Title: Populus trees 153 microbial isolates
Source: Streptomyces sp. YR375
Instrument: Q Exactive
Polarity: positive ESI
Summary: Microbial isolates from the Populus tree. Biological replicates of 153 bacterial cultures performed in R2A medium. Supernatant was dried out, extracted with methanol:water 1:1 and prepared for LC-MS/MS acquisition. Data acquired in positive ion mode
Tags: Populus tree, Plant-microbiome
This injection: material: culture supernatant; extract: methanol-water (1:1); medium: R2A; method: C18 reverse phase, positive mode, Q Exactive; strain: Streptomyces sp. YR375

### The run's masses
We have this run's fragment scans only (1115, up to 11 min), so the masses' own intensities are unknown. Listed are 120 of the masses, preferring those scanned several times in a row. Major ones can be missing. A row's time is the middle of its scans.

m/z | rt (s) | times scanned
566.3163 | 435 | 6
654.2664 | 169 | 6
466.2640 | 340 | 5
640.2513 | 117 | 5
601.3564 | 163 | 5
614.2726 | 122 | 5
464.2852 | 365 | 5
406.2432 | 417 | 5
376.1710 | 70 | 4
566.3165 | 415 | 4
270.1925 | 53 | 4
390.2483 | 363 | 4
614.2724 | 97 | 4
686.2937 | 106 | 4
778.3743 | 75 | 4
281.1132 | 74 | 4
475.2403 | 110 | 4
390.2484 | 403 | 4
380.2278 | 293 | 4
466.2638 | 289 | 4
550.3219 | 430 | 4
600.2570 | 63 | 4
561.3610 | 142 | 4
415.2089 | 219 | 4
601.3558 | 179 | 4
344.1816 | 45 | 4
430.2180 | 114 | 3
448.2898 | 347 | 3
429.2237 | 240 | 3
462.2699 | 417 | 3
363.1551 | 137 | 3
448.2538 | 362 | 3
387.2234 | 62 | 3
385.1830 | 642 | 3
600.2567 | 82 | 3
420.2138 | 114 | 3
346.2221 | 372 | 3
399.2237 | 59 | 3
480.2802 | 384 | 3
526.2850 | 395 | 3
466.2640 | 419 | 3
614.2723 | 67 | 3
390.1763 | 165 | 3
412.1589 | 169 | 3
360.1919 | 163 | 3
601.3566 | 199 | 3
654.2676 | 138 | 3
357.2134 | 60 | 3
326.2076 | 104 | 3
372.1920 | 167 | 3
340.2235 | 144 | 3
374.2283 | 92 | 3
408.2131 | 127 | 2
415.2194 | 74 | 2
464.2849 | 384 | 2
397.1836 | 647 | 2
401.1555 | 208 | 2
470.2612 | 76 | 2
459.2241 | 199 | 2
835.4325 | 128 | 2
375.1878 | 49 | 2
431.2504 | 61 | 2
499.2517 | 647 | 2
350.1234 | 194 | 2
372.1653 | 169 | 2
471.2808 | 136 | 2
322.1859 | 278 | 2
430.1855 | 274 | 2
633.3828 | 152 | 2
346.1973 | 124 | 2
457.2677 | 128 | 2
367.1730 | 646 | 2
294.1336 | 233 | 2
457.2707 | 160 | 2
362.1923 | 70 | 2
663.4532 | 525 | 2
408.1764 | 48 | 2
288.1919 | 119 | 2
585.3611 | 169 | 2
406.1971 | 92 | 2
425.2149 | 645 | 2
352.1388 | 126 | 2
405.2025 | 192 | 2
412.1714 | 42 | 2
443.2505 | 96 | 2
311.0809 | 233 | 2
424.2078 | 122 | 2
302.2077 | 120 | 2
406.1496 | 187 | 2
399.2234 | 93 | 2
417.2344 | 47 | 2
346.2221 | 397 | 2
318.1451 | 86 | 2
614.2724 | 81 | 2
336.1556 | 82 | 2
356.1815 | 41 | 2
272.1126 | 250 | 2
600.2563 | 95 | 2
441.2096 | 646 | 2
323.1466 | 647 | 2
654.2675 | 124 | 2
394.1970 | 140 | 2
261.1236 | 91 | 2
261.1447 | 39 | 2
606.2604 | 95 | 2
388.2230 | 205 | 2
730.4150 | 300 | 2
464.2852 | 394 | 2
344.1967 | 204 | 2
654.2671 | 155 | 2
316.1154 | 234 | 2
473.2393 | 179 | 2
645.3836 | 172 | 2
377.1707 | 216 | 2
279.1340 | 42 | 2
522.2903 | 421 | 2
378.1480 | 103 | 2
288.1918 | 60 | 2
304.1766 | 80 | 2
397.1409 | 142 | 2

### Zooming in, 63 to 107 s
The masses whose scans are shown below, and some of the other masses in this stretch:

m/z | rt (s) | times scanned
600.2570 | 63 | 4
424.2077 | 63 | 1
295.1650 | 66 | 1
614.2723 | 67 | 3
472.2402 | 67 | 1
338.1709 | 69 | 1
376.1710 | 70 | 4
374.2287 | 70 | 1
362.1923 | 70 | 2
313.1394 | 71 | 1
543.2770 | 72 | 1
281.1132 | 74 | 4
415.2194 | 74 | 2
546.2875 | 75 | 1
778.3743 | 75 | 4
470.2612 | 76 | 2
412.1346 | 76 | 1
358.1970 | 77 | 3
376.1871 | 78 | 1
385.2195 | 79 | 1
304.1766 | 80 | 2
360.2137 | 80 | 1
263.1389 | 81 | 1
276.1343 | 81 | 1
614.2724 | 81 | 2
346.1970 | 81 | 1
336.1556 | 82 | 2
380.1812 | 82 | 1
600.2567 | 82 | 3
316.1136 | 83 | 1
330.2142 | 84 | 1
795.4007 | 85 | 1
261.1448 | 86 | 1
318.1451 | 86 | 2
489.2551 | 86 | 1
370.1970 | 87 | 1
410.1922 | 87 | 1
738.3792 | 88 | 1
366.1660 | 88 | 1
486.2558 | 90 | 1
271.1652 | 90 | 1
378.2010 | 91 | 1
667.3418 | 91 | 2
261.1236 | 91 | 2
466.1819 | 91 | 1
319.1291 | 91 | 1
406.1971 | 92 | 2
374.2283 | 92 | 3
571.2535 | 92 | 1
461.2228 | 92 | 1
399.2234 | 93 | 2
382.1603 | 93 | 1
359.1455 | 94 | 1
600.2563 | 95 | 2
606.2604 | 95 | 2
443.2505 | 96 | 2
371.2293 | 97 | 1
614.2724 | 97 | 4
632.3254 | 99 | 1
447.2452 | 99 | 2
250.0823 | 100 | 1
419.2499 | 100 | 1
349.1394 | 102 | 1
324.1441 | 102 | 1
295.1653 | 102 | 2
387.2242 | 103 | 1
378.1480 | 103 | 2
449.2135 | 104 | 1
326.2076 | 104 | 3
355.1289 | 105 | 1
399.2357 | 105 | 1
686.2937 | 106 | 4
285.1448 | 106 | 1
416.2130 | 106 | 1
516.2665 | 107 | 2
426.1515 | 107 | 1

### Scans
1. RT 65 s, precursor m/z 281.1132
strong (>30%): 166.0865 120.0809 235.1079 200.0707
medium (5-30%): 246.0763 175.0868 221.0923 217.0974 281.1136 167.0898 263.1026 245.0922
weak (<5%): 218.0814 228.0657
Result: Putatively Asp-Phe (C13H16N2O5, [M+H]+): NC(CC(=O)O)C(=O)NC(Cc1ccccc1)C(=O)O. (Organic acids and derivatives > Carboxylic acids and derivatives).
Peaks: 281.1136: C13H17N2O5+ precursor | 263.1026: C13H15N2O4+ (loss of H2O) | 246.0763: C13H12NO4+ (loss of H2O + NH3) | 245.0922: C13H13N2O3+ (loss of 2 H2O) | 235.1079: C12H15N2O3+ (loss of CH2O2) | 228.0657: C13H10NO3+ (loss of 2 H2O + NH3) | 221.0923: C11H13N2O3+ from *C(N)C(=O)NC(Cc1ccccc1)C(=O)O | 218.0814: C12H12NO3+ (loss of CH5NO2) | 217.0974: C12H13N2O2+ (loss of CH2O2 + H2O) | 200.0707: C12H10NO2+ | 175.0868: C10H11N2O+ | 166.0865: C9H12NO2+ from *NC(Cc1ccccc1)C(=O)O | 120.0809: C8H10N+ phenylalanine immonium

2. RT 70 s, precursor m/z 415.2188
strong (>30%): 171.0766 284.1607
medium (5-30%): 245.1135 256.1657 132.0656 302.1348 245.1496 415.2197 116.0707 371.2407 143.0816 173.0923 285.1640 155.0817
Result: Likely formula C18H30N4O7 ([M+H]+, ion C18H31N4O7+). Confidence 0.97.
Peaks: 415.2197: C18H31N4O7+ precursor | 302.1348: C12H20N3O6+ | 284.1607: C13H22N3O4+ | 256.1657: C12H22N3O3+ | 245.1496: C11H21N2O4+ | 245.1135: C10H17N2O5+ | 173.0923: C7H13N2O3+ | 171.0766: C7H11N2O3+ | 155.0817: C7H11N2O2+ | 143.0816: C6H11N2O2+ | 132.0656: C5H10NO3+ | 116.0707: C5H10NO2+

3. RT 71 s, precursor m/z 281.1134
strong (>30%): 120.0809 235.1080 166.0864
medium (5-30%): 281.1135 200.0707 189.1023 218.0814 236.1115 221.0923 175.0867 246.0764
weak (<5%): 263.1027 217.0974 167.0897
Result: Tentative: Asp-Phe (C13H16N2O5, [M+H]+), NC(CC(=O)O)C(=O)NC(Cc1ccccc1)C(=O)O, or a close isomer. (Organic acids and derivatives > Carboxylic acids and derivatives).
Peaks: 281.1135: C13H17N2O5+ precursor | 263.1027: C13H15N2O4+ (loss of H2O) | 246.0764: C13H12NO4+ (loss of H2O + NH3) | 235.1080: C12H15N2O3+ (loss of CH2O2) | 221.0923: C11H13N2O3+ (loss of C2H4O2) | 218.0814: C12H12NO3+ (loss of CH5NO2) | 217.0974: C12H13N2O2+ (loss of CH2O2 + H2O) | 200.0707: C12H10NO2+ | 189.1023: C11H13N2O+ (loss of C2H4O4) | 175.0867: C10H11N2O+ | 166.0864: C9H12NO2+ | 120.0809: C8H10N+

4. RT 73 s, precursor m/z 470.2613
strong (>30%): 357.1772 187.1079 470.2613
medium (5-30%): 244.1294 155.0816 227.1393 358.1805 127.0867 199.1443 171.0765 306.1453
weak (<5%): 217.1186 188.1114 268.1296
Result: Likely formula C21H35N5O7 ([M+H]+, ion C21H36N5O7+). Confidence 0.94.
Peaks: 470.2613: C21H36N5O7+ precursor | 357.1772: C15H25N4O6+ | 306.1453: C15H20N3O4+ | 244.1294: C10H18N3O4+ | 227.1393: C11H19N2O3+ | 217.1186: C9H17N2O4+ | 199.1443: C10H19N2O2+ | 187.1079: C8H15N2O3+ | 171.0765: C7H11N2O3+ | 155.0816: C7H11N2O2+ | 127.0867: C6H11N2O+

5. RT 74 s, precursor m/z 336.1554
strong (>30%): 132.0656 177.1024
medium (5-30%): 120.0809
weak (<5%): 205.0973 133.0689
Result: Likely formula C16H21N3O5 ([M+H]+, ion C16H22N3O5+). Confidence 0.99. Class: Carboxylic acids and derivatives.
Candidates for C16H21N3O5 [M+H]+, with the chance of each: NCC(=O)NC(Cc1ccccc1)C(=O)N1CC(O)CC1C(=O)O (in silico) (13%) | NC(Cc1ccccc1)C(=O)NCC(=O)N1CC(O)CC1C(=O)O (in silico) (8%) | something else (79%)
Peaks: 205.0973: C11H13N2O2+ | 177.1024: C10H13N2O+ | 132.0656: C5H10NO3+ | 120.0809: C8H10N+

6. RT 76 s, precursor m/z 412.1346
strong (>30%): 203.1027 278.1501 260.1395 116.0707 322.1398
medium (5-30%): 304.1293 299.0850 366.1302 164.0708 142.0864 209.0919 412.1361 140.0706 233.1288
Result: Tentative composition C17H22N3O9+. Confidence 0.56.
Peaks: 412.1361: C17H22N3O9+ precursor | 366.1302: C16H20N3O7+ (loss of CH2O2) | 322.1398: C15H20N3O5+ (loss of C2H2O4) | 304.1293: C15H18N3O4+ | 278.1501: C14H20N3O3+ | 260.1395: C14H18N3O2+ | 233.1288: C13H17N2O2+ | 209.0919: C10H13N2O3+ | 203.1027: C8H15N2O4+ | 164.0708: C9H10NO2+ | 142.0864: C7H12NO2+ | 140.0706: C7H10NO2+ | 116.0707: C5H10NO2+

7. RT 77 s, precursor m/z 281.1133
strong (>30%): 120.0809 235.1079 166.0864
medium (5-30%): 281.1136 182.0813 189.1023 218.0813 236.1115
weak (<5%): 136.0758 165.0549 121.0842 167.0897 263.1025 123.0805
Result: C13H16N2O5, [M+H]+: Asp-Phe or an isomer (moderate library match). NC(CC(=O)O)C(=O)NC(Cc1ccccc1)C(=O)O. Belongs to Carboxylic acids and derivatives.
Peaks: 281.1136: C13H17N2O5+ precursor | 235.1079: C12H15N2O3+ (loss of CH2O2) | 166.0864: C9H12NO2+ | 120.0809: C8H10N+

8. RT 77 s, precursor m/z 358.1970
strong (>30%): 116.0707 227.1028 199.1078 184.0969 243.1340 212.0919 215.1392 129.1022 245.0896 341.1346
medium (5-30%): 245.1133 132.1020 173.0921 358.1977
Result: Likely formula C16H27N3O6 ([M+H]+, ion C16H28N3O6+). Confidence 0.99.
Peaks: 358.1977: C16H28N3O6+ precursor | 245.1133: C10H17N2O5+ | 245.0896: C10H15NO6+• | 243.1340: C11H19N2O4+ | 227.1028: C10H15N2O4+ | 215.1392: C10H19N2O3+ | 212.0919: C10H14NO4+ | 199.1078: C9H15N2O3+ | 184.0969: C9H14NO3+ | 173.0921: C7H13N2O3+ | 132.1020: C6H14NO2+ | 129.1022: C6H13N2O+ | 116.0707: C5H10NO2+

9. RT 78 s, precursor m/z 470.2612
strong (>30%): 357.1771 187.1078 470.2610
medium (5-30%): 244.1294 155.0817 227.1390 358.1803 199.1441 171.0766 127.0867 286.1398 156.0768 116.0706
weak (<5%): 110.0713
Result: Likely formula C21H35N5O7 ([M+H]+, ion C21H36N5O7+). Confidence 0.92.
Peaks: 470.2610: C21H36N5O7+ precursor | 357.1771: C15H25N4O6+ | 286.1398: C12H20N3O5+ | 244.1294: C10H18N3O4+ | 227.1390: C11H19N2O3+ | 199.1441: C10H19N2O2+ | 187.1078: C8H15N2O3+ | 171.0766: C7H11N2O3+ | 156.0768: C6H10N3O2+ | 155.0817: C7H11N2O2+ | 127.0867: C6H11N2O+ | 116.0706: C5H10NO2+ | 110.0713: C5H8N3+

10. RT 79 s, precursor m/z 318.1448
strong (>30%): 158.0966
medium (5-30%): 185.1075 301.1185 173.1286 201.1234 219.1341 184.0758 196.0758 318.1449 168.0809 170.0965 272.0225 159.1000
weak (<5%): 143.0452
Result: Likely formula C16H19N3O4 ([M+H]+, ion C16H20N3O4+). Confidence 0.98. Class: Harmala alkaloids.
Candidates for C16H19N3O4 [M+H]+, with the chance of each: CC1NC(C(=O)NC(CO)C(=O)O)Cc2c1[nH]c1ccccc21 (in silico) (14%) | something else (86%)
Peaks: 318.1449: C16H20N3O4+ precursor | 301.1185: C16H17N2O4+ (loss of NH3) | 196.0758: C13H10NO+ | 185.1075: C12H13N2+ | 184.0758: C12H10NO+ | 170.0965: C12H12N+ | 168.0809: C12H10N+ | 158.0966: C11H12N+ | 143.0452: C5H7N2O3+

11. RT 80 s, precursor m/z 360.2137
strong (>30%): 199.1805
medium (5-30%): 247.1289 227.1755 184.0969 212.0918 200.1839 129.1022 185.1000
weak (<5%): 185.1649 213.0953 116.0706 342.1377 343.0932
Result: Likely formula C16H29N3O6 ([M+H]+, ion C16H30N3O6+). Confidence 0.99.
Peaks: 247.1289: C10H19N2O5+ | 227.1755: C12H23N2O2+ | 212.0918: C10H14NO4+ | 199.1805: C11H23N2O+ | 185.1649: C10H21N2O+ | 184.0969: C9H14NO3+ | 129.1022: C6H13N2O+ | 116.0706: C5H10NO2+

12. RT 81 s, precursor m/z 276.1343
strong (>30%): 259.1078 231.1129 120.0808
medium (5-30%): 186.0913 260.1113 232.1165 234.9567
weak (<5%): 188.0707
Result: Ion formula C14H18N3O3+; adduct and structure open. Confidence 1.00. Class: Carboxylic acids and derivatives.
Peaks: 259.1078: C14H15N2O3+ (loss of NH3) | 231.1129: C13H15N2O2+ (loss of CH3NO) | 186.0913: C12H12NO+ (loss of C2H6N2O2) | 120.0808: C8H10N+

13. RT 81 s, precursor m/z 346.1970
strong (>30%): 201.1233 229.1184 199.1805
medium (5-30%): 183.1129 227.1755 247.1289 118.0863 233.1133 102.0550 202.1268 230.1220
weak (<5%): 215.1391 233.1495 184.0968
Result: Likely formula C15H27N3O6 ([M+H]+, ion C15H28N3O6+). Confidence 0.99.
Candidates for C15H27N3O6 [M+H]+, with the chance of each: Glu-Val-Val, CC(C)C(NC(=O)C(NC(=O)C(N)CCC(=O)O)C(C)C)C(=O)O (10%) | Val-Glu-Val, CC(C)C(N)C(=O)NC(CCC(=O)O)C(=O)NC(C(=O)O)C(C)C (5%) | something else (85%)
Peaks: 247.1289: C10H19N2O5+ (loss of C5H9NO) | 233.1495: C10H21N2O4+ | 233.1133: C9H17N2O5+ | 229.1184: C10H17N2O4+ | 227.1755: C12H23N2O2+ | 215.1391: C10H19N2O3+ | 201.1233: C9H17N2O3+ | 199.1805: C11H23N2O+ | 183.1129: C9H15N2O2+ | 118.0863: C5H12NO2+ | 102.0550: C4H8NO2+

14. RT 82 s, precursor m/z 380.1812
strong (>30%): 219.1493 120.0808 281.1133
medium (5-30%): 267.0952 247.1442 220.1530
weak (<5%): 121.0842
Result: Likely formula C18H25N3O6 ([M+H]+, ion C18H26N3O6+). Confidence 0.97. Class: Polypeptides.
Candidates for C18H25N3O6 [M+H]+, with the chance of each: Phe-Val-Asp, CC(C)C(NC(=O)C(N)Cc1ccccc1)C(=O)NC(CC(=O)O)C(=O)O (19%) | Val-Phe-Asp, CC(C)C(N)C(=O)NC(Cc1ccccc1)C(=O)NC(CC(=O)O)C(=O)O (3%) | something else (78%)
Peaks: 281.1133: C13H17N2O5+ (loss of C5H9NO) | 247.1442: C14H19N2O2+ | 219.1493: C13H19N2O+ | 120.0808: C8H10N+

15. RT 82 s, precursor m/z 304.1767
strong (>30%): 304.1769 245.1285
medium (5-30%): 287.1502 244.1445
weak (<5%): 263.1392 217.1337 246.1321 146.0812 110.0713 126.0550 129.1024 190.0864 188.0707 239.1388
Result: Likely formula C15H21N5O2 ([M+H]+, ion C15H22N5O2+). Confidence 0.77.
Candidates for C15H21N5O2 [M+H]+, with the chance of each: N=C(N)NCCCC1NC(=O)C(Cc2ccccc2)NC1=O (46%) | something else (54%)
Peaks: 304.1769: C15H22N5O2+ precursor | 287.1502: C15H19N4O2+ (loss of NH3) | 245.1285: C14H17N2O2+ (loss of CH5N3) | 244.1445: C14H18N3O+ (loss of CH4N2O) | 217.1337: C13H17N2O+ (loss of C2H5N3O)

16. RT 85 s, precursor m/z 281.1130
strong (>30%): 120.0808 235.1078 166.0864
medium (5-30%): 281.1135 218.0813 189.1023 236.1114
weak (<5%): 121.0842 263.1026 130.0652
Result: [M+H]+ of C13H16N2O5. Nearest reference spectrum Asp-Phe, NC(CC(=O)O)C(=O)NC(Cc1ccccc1)C(=O)O; the fit is partial, so an isomer is as likely. Belongs to Organic acids and derivatives / Carboxylic acids and derivatives.
Peaks: 281.1135: C13H17N2O5+ precursor | 235.1078: C12H15N2O3+ (loss of CH2O2) | 166.0864: C9H12NO2+ | 130.0652: C9H8N+ | 120.0808: C8H10N+

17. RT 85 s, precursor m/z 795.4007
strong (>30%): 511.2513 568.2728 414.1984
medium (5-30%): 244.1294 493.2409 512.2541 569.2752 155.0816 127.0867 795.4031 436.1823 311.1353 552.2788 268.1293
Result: Tentative composition C34H55N10O12+. Another ion of the same compound would help confirm this. Confidence 0.78.
Peaks: 795.4031: C34H55N10O12+ precursor | 568.2728: C24H38N7O9+ | 311.1353: C13H19N4O5+ | 268.1293: C12H18N3O4+ | 244.1294: C10H18N3O4+ | 155.0816: C7H11N2O2+ | 127.0867: C6H11N2O+

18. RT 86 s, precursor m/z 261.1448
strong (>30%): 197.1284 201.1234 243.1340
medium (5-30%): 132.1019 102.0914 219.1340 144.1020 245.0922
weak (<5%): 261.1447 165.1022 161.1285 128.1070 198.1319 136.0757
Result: Ion formula C11H21N2O5+; adduct and structure open. Confidence 1.00. Class: Fatty Acyls.
Peaks: 261.1447: C11H21N2O5+ precursor | 243.1340: C11H19N2O4+ (loss of H2O) | 219.1340: C9H19N2O4+ (loss of C2H2O) | 201.1234: C9H17N2O3+ (loss of C2H4O2) | 197.1284: C10H17N2O2+ (loss of CH2O2 + H2O) | 165.1022: C9H13N2O+ | 161.1285: C7H17N2O2+ | 144.1020: C7H14NO2+ | 136.0757: C8H10NO+ | 132.1019: C6H14NO2+ | 128.1070: C7H14NO+ | 102.0914: C5H12NO+

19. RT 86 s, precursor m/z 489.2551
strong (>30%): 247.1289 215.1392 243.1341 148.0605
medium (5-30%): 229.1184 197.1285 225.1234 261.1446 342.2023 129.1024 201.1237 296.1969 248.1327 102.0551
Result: Likely formula C21H36N4O9 ([M+H]+, ion C21H37N4O9+). Confidence 1.00. Class: Polypeptides.
Peaks: 342.2023: C16H28N3O5+ | 296.1969: C15H26N3O3+ | 261.1446: C11H21N2O5+ | 247.1289: C10H19N2O5+ | 243.1341: C11H19N2O4+ | 229.1184: C10H17N2O4+ | 225.1234: C11H17N2O3+ | 215.1392: C10H19N2O3+ | 201.1237: C9H17N2O3+ | 197.1285: C10H17N2O2+ | 148.0605: C5H10NO4+ | 129.1024: C6H13N2O+ | 102.0551: C4H8NO2+

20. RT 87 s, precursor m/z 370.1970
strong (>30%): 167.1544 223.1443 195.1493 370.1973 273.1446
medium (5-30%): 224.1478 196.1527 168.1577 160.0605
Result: Likely formula C17H27N3O6 ([M+H]+, ion C17H28N3O6+). Confidence 0.89.
Peaks: 370.1973: C17H28N3O6+ precursor | 273.1446: C12H21N2O5+ (loss of C5H7NO) | 223.1443: C12H19N2O2+ | 195.1493: C11H19N2O+ | 167.1544: C10H19N2+ | 160.0605: C6H10NO4+

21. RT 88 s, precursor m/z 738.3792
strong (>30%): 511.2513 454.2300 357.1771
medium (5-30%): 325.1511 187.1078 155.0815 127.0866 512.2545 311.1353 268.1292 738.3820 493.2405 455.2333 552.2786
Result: Fragments with one fitting formula: 155.0815 C7H11N2O2+, 127.0866 C6H11N2O+. Tentative formulas, best first: C32H52N9O11+, score 0.16.

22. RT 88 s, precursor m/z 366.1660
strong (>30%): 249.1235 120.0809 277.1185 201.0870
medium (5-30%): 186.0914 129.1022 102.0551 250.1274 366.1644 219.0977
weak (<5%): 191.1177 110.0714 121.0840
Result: Likely formula C17H23N3O6 ([M+H]+, ion C17H24N3O6+). Confidence 0.96.
Candidates for C17H23N3O6 [M+H]+, with the chance of each: Phe-Glu-Ala, CC(NC(=O)C(CCC(=O)O)NC(=O)C(N)Cc1ccccc1)C(=O)O (18%) | Glu-Phe-Ala, CC(NC(=O)C(Cc1ccccc1)NC(=O)C(N)CCC(=O)O)C(=O)O (6%) | something else (76%)
Peaks: 366.1644: C17H24N3O6+ precursor | 277.1185: C14H17N2O4+ (loss of C3H7NO2) | 249.1235: C13H17N2O3+ | 219.0977: C8H15N2O5+ | 201.0870: C8H13N2O4+ | 191.1177: C11H15N2O+ | 186.0914: C12H12NO+ | 129.1022: C6H13N2O+ | 120.0809: C8H10N+ | 102.0551: C4H8NO2+

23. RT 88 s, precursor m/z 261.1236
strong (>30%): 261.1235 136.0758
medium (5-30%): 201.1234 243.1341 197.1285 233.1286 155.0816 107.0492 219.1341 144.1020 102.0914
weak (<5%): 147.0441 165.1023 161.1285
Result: cyclo(tyrosyl-prolyl), O=C1NC(Cc2ccc(O)cc2)C(=O)N2CCCC12 or a close isomer (C14H16N2O3, [M+H]+). Confidence 0.96. Class: Carboxylic acids and derivatives.
Candidates for C14H16N2O3 [M+H]+, with the chance of each: cyclo(tyrosyl-prolyl), O=C1NC(Cc2ccc(O)cc2)C(=O)N2CCCC12 (50%) | something else (50%)
Peaks: 261.1235: C14H17N2O3+ precursor | 233.1286: C13H17N2O2+ (loss of CO) | 165.1023: C9H13N2O+ (loss of C5H4O2) | 155.0816: C7H11N2O2+ | 147.0441: C9H7O2+ | 136.0758: C8H10NO+ | 107.0492: C7H7O+ | 102.0914: C5H12NO+

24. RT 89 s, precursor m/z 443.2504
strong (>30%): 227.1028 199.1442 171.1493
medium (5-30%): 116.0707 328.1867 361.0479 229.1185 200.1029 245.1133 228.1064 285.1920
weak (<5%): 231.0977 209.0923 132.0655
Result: Likely formula C20H34N4O7 ([M+H]+, ion C20H35N4O7+). Confidence 0.92.
Candidates for C20H34N4O7 [M+H]+, with the chance of each: CC(C)C(N)C(=O)NC(C(=O)NC(CCC(=O)O)C(=O)N1CCCC1C(=O)O)C(C)C (in silico) (15%) | CCC(C)C(NC(=O)C(C)(C)N)C(=O)NC(CCC(=O)O)C(=O)N1CCCC1C(=O)O (in silico) (4%) | something else (81%)
Peaks: 328.1867: C15H26N3O5+ | 285.1920: C13H25N4O3+ | 245.1133: C10H17N2O5+ | 231.0977: C9H15N2O5+ | 229.1185: C10H17N2O4+ | 227.1028: C10H15N2O4+ | 209.0923: C10H13N2O3+ | 200.1029: C8H14N3O3+ | 199.1442: C10H19N2O2+ | 171.1493: C9H19N2O+ | 116.0707: C5H10NO2+

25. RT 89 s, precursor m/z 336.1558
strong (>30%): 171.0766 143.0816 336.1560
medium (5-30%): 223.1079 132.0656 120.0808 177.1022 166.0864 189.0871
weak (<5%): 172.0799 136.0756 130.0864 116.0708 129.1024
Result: Likely formula C16H21N3O5 ([M+H]+, ion C16H22N3O5+). Confidence 0.99. Class: Carboxylic acids and derivatives.
Candidates for C16H21N3O5 [M+H]+, with the chance of each: O=C(CNC(=O)C1CC(O)CN1)NC(Cc1ccccc1)C(=O)O (in silico) (19%) | something else (81%)
Peaks: 336.1560: C16H22N3O5+ precursor | 223.1079: C11H15N2O3+ | 189.0871: C7H13N2O4+ | 177.1022: C10H13N2O+ | 171.0766: C7H11N2O3+ | 166.0864: C9H12NO2+ | 143.0816: C6H11N2O2+ | 136.0756: C8H10NO+ | 132.0656: C5H10NO3+ | 120.0808: C8H10N+

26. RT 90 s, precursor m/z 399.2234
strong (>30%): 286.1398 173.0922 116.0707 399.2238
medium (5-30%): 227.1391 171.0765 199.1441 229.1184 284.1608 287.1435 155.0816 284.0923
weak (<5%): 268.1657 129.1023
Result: Likely formula C18H30N4O6 ([M+H]+, ion C18H31N4O6+). Confidence 0.98. Class: Carboxylic acids and derivatives.
Peaks: 399.2238: C18H31N4O6+ precursor | 286.1398: C12H20N3O5+ | 284.1608: C13H22N3O4+ | 268.1657: C13H22N3O3+ | 229.1184: C10H17N2O4+ | 227.1391: C11H19N2O3+ | 199.1441: C10H19N2O2+ | 173.0922: C7H13N2O3+ | 171.0765: C7H11N2O3+ | 155.0816: C7H11N2O2+ | 116.0707: C5H10NO2+

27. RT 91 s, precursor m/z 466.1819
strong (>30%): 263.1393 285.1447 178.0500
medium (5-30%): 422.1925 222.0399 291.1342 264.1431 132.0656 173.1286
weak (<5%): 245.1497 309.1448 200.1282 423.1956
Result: Tentative composition C19H29N3NaO9+. Another ion of the same compound would help confirm this. Confidence 0.82.
Peaks: 291.1342: C15H19N2O4+ | 285.1447: C13H21N2O5+ | 263.1393: C14H19N2O3+ | 222.0399: C10H8NO5+ | 178.0500: C9H8NO3+ | 173.1286: C8H17N2O2+ | 132.0656: C5H10NO3+

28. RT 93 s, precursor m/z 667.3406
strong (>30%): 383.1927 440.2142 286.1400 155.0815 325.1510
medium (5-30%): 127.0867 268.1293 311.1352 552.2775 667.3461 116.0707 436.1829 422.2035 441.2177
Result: Fragments with one fitting formula: 155.0815 C7H11N2O2+, 127.0867 C6H11N2O+, 116.0707 C5H10NO2+. Tentative formulas, best first: C28H51N4O14+, score 0.17.

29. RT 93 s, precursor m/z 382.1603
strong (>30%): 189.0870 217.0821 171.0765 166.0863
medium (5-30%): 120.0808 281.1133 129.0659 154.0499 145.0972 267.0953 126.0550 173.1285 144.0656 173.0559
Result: Likely Ser-Glu-Phe, NC(CO)C(=O)NC(CCC(=O)O)C(=O)NC(Cc1ccccc1)C(=O)O or a close isomer (C17H23N3O7, [M+H]+). Confidence 0.72.
Peaks: 281.1133: C13H17N2O5+ | 217.0821: C8H13N2O5+ | 189.0870: C7H13N2O4+ | 173.1285: C8H17N2O2+ | 173.0559: C6H9N2O4+ | 171.0765: C7H11N2O3+ | 166.0863: C9H12NO2+ | 154.0499: C7H8NO3+ | 145.0972: C6H13N2O2+ | 144.0656: C6H10NO3+ | 129.0659: C5H9N2O2+ | 126.0550: C6H8NO2+ | 120.0808: C8H10N+

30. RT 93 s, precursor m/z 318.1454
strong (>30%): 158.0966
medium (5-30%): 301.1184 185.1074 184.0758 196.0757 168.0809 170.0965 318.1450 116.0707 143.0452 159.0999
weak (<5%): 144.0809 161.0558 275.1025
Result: Likely formula C16H19N3O4 ([M+H]+, ion C16H20N3O4+). Confidence 0.99. Class: Harmala alkaloids.
Candidates for C16H19N3O4 [M+H]+, with the chance of each: CC1NC(C(=O)NC(CO)C(=O)O)Cc2c1[nH]c1ccccc21 (in silico) (14%) | something else (86%)
Peaks: 318.1450: C16H20N3O4+ precursor | 301.1184: C16H17N2O4+ (loss of NH3) | 275.1025: C14H15N2O4+ (loss of C2H5N) | 196.0757: C13H10NO+ | 185.1074: C12H13N2+ | 184.0758: C12H10NO+ | 170.0965: C12H12N+ | 168.0809: C12H10N+ | 161.0558: C5H9N2O4+ | 158.0966: C11H12N+ | 144.0809: C10H10N+ | 143.0452: C5H7N2O3+ | 116.0707: C5H10NO2+

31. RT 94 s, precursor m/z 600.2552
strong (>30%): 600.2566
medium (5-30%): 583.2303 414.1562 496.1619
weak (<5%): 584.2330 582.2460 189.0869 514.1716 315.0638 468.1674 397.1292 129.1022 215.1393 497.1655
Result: Mass differences fit NH3 to 583.2303, H2O to 582.2460. Tentative formulas, best first: C30H38N3O10+, score 0.64. If C30H38N3O10+: assigned ions: 583.2303 C30H35N2O10+, 582.2460 C30H36N3O9+, 514.1716 C26H28NO10+, 496.1619 C26H26NO9+, 468.1674 C25H26NO8+, 414.1562 C22H24NO7+, 397.1292 C22H21O7+, 215.1393 C10H19N2O3+, 189.0869 C7H13N2O4+, 129.1022 C6H13N2O+.

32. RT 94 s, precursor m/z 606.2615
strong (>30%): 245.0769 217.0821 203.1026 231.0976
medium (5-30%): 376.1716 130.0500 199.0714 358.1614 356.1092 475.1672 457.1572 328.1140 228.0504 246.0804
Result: Likely formula C24H39N5O13 ([M+H]+, ion C24H40N5O13+). Confidence 0.96.
Peaks: 475.1672: C18H27N4O11+ | 457.1572: C18H25N4O10+ | 376.1716: C15H26N3O8+ | 358.1614: C15H24N3O7+ | 356.1092: C14H18N3O8+ | 328.1140: C13H18N3O7+ | 245.0769: C9H13N2O6+ | 231.0976: C9H15N2O5+ | 228.0504: C9H10NO6+ | 217.0821: C8H13N2O5+ | 203.1026: C8H15N2O4+ | 199.0714: C8H11N2O4+ | 130.0500: C5H8NO3+

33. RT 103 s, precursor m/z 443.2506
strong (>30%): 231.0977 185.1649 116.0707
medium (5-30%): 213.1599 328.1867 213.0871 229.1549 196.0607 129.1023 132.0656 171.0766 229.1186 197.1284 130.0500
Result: Tentative composition C20H35N4O7+. Confidence 0.84.
Peaks: 328.1867: C15H26N3O5+ | 231.0977: C9H15N2O5+ | 229.1549: C11H21N2O3+ | 229.1186: C10H17N2O4+ | 213.1599: C11H21N2O2+ | 213.0871: C9H13N2O4+ | 197.1284: C10H17N2O2+ | 196.0607: C9H10NO4+ | 185.1649: C10H21N2O+ | 171.0766: C7H11N2O3+ | 132.0656: C5H10NO3+ | 130.0500: C5H8NO3+ | 129.1023: C6H13N2O+ | 116.0707: C5H10NO2+

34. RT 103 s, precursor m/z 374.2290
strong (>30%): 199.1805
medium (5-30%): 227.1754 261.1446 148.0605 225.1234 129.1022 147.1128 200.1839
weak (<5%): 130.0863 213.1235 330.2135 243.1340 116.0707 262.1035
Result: Likely formula C17H31N3O6 ([M+H]+, ion C17H32N3O6+). Confidence 0.97.
Candidates for C17H31N3O6 [M+H]+, with the chance of each: Leu-Leu-Glu, CC(C)CC(N)C(=O)NC(CC(C)C)C(=O)NC(CCC(=O)O)C(=O)O (15%) | Ile-Ile-Glu, CCC(C)C(N)C(=O)NC(C(=O)NC(CCC(=O)O)C(=O)O)C(C)CC (6%) | Ile-Leu-Glu, CCC(C)C(N)C(=O)NC(CC(C)C)C(=O)NC(CCC(=O)O)C(=O)O (4%) | Leu-Ile-Glu, CCC(C)C(NC(=O)C(N)CC(C)C)C(=O)NC(CCC(=O)O)C(=O)O (3%) | something else (72%)
Peaks: 261.1446: C11H21N2O5+ | 243.1340: C11H19N2O4+ | 227.1754: C12H23N2O2+ | 225.1234: C11H17N2O3+ | 213.1235: C10H17N2O3+ | 199.1805: C11H23N2O+ | 148.0605: C5H10NO4+ | 147.1128: C6H15N2O2+ | 130.0863: C6H12NO2+ | 129.1022: C6H13N2O+ | 116.0707: C5H10NO2+

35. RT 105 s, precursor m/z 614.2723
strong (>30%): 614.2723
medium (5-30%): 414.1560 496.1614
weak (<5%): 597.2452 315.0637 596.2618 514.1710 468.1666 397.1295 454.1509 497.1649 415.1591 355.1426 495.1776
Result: Mass differences fit NH3 to 597.2452, H2O to 596.2618. Tentative formulas, best first: C31H40N3O10+, score 0.27.

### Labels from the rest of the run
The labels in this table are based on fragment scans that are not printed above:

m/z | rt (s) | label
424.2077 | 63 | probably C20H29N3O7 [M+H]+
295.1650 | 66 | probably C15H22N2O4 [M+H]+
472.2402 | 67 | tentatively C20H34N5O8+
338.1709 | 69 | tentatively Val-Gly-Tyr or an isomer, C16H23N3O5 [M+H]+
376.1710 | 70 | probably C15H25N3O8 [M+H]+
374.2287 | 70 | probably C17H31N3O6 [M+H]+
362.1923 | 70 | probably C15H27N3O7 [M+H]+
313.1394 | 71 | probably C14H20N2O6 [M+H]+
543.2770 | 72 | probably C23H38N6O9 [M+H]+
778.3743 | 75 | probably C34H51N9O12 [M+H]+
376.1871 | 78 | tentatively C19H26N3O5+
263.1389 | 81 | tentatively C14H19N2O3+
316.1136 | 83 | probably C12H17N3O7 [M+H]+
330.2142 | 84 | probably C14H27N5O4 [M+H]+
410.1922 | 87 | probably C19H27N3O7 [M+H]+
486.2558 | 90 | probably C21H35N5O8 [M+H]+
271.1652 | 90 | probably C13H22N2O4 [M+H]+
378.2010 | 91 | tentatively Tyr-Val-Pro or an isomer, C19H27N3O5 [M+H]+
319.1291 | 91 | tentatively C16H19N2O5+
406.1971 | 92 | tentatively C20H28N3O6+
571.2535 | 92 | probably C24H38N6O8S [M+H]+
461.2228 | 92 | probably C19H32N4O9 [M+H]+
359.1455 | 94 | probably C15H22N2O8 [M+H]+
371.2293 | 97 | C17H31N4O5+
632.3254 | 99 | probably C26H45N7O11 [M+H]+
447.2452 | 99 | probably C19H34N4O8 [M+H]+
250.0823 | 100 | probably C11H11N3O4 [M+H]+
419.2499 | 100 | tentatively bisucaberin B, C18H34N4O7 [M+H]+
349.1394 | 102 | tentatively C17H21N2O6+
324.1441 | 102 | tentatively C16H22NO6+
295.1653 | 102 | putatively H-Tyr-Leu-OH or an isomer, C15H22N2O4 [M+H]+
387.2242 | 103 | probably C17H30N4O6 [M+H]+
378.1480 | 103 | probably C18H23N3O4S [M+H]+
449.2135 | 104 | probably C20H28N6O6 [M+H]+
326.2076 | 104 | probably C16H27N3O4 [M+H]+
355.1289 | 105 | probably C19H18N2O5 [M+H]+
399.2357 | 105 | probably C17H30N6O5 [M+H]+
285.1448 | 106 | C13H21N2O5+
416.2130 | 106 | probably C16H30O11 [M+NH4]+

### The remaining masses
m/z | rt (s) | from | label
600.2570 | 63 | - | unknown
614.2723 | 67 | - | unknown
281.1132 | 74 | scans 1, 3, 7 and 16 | putatively Asp-Phe, C13H16N2O5 [M+H]+
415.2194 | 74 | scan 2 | probably C18H30N4O7 [M+H]+
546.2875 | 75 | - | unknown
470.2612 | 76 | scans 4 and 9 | probably C21H35N5O7 [M+H]+
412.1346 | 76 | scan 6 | tentatively C17H22N3O9+
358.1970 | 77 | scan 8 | probably C16H27N3O6 [M+H]+
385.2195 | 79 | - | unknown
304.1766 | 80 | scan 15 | probably C15H21N5O2 [M+H]+
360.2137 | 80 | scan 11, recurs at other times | probably C16H29N3O6 [M+H]+ (perhaps background, or a peak's tail)
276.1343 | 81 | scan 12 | C14H18N3O3+
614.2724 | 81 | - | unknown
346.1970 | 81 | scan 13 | probably C15H27N3O6 [M+H]+
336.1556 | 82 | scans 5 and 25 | probably C16H21N3O5 [M+H]+
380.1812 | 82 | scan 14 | probably C18H25N3O6 [M+H]+
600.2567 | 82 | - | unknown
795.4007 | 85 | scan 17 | tentatively C34H55N10O12+
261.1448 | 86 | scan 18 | C11H21N2O5+
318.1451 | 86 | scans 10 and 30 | probably C16H19N3O4 [M+H]+
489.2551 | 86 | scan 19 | probably C21H36N4O9 [M+H]+
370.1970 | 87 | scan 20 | probably C17H27N3O6 [M+H]+
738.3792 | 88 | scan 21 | unknown
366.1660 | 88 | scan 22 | probably C17H23N3O6 [M+H]+
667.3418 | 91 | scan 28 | unknown
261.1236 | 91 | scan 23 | cyclo(tyrosyl-prolyl) or an isomer, C14H16N2O3 [M+H]+
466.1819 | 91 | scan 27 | tentatively C19H29N3NaO9+
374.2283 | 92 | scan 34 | probably C17H31N3O6 [M+H]+
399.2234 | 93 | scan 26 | probably C18H30N4O6 [M+H]+
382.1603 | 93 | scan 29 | likely Ser-Glu-Phe or an isomer, C17H23N3O7 [M+H]+
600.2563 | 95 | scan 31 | unknown
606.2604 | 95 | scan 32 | probably C24H39N5O13 [M+H]+
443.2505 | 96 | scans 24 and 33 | probably C20H34N4O7 [M+H]+
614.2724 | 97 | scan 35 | unknown
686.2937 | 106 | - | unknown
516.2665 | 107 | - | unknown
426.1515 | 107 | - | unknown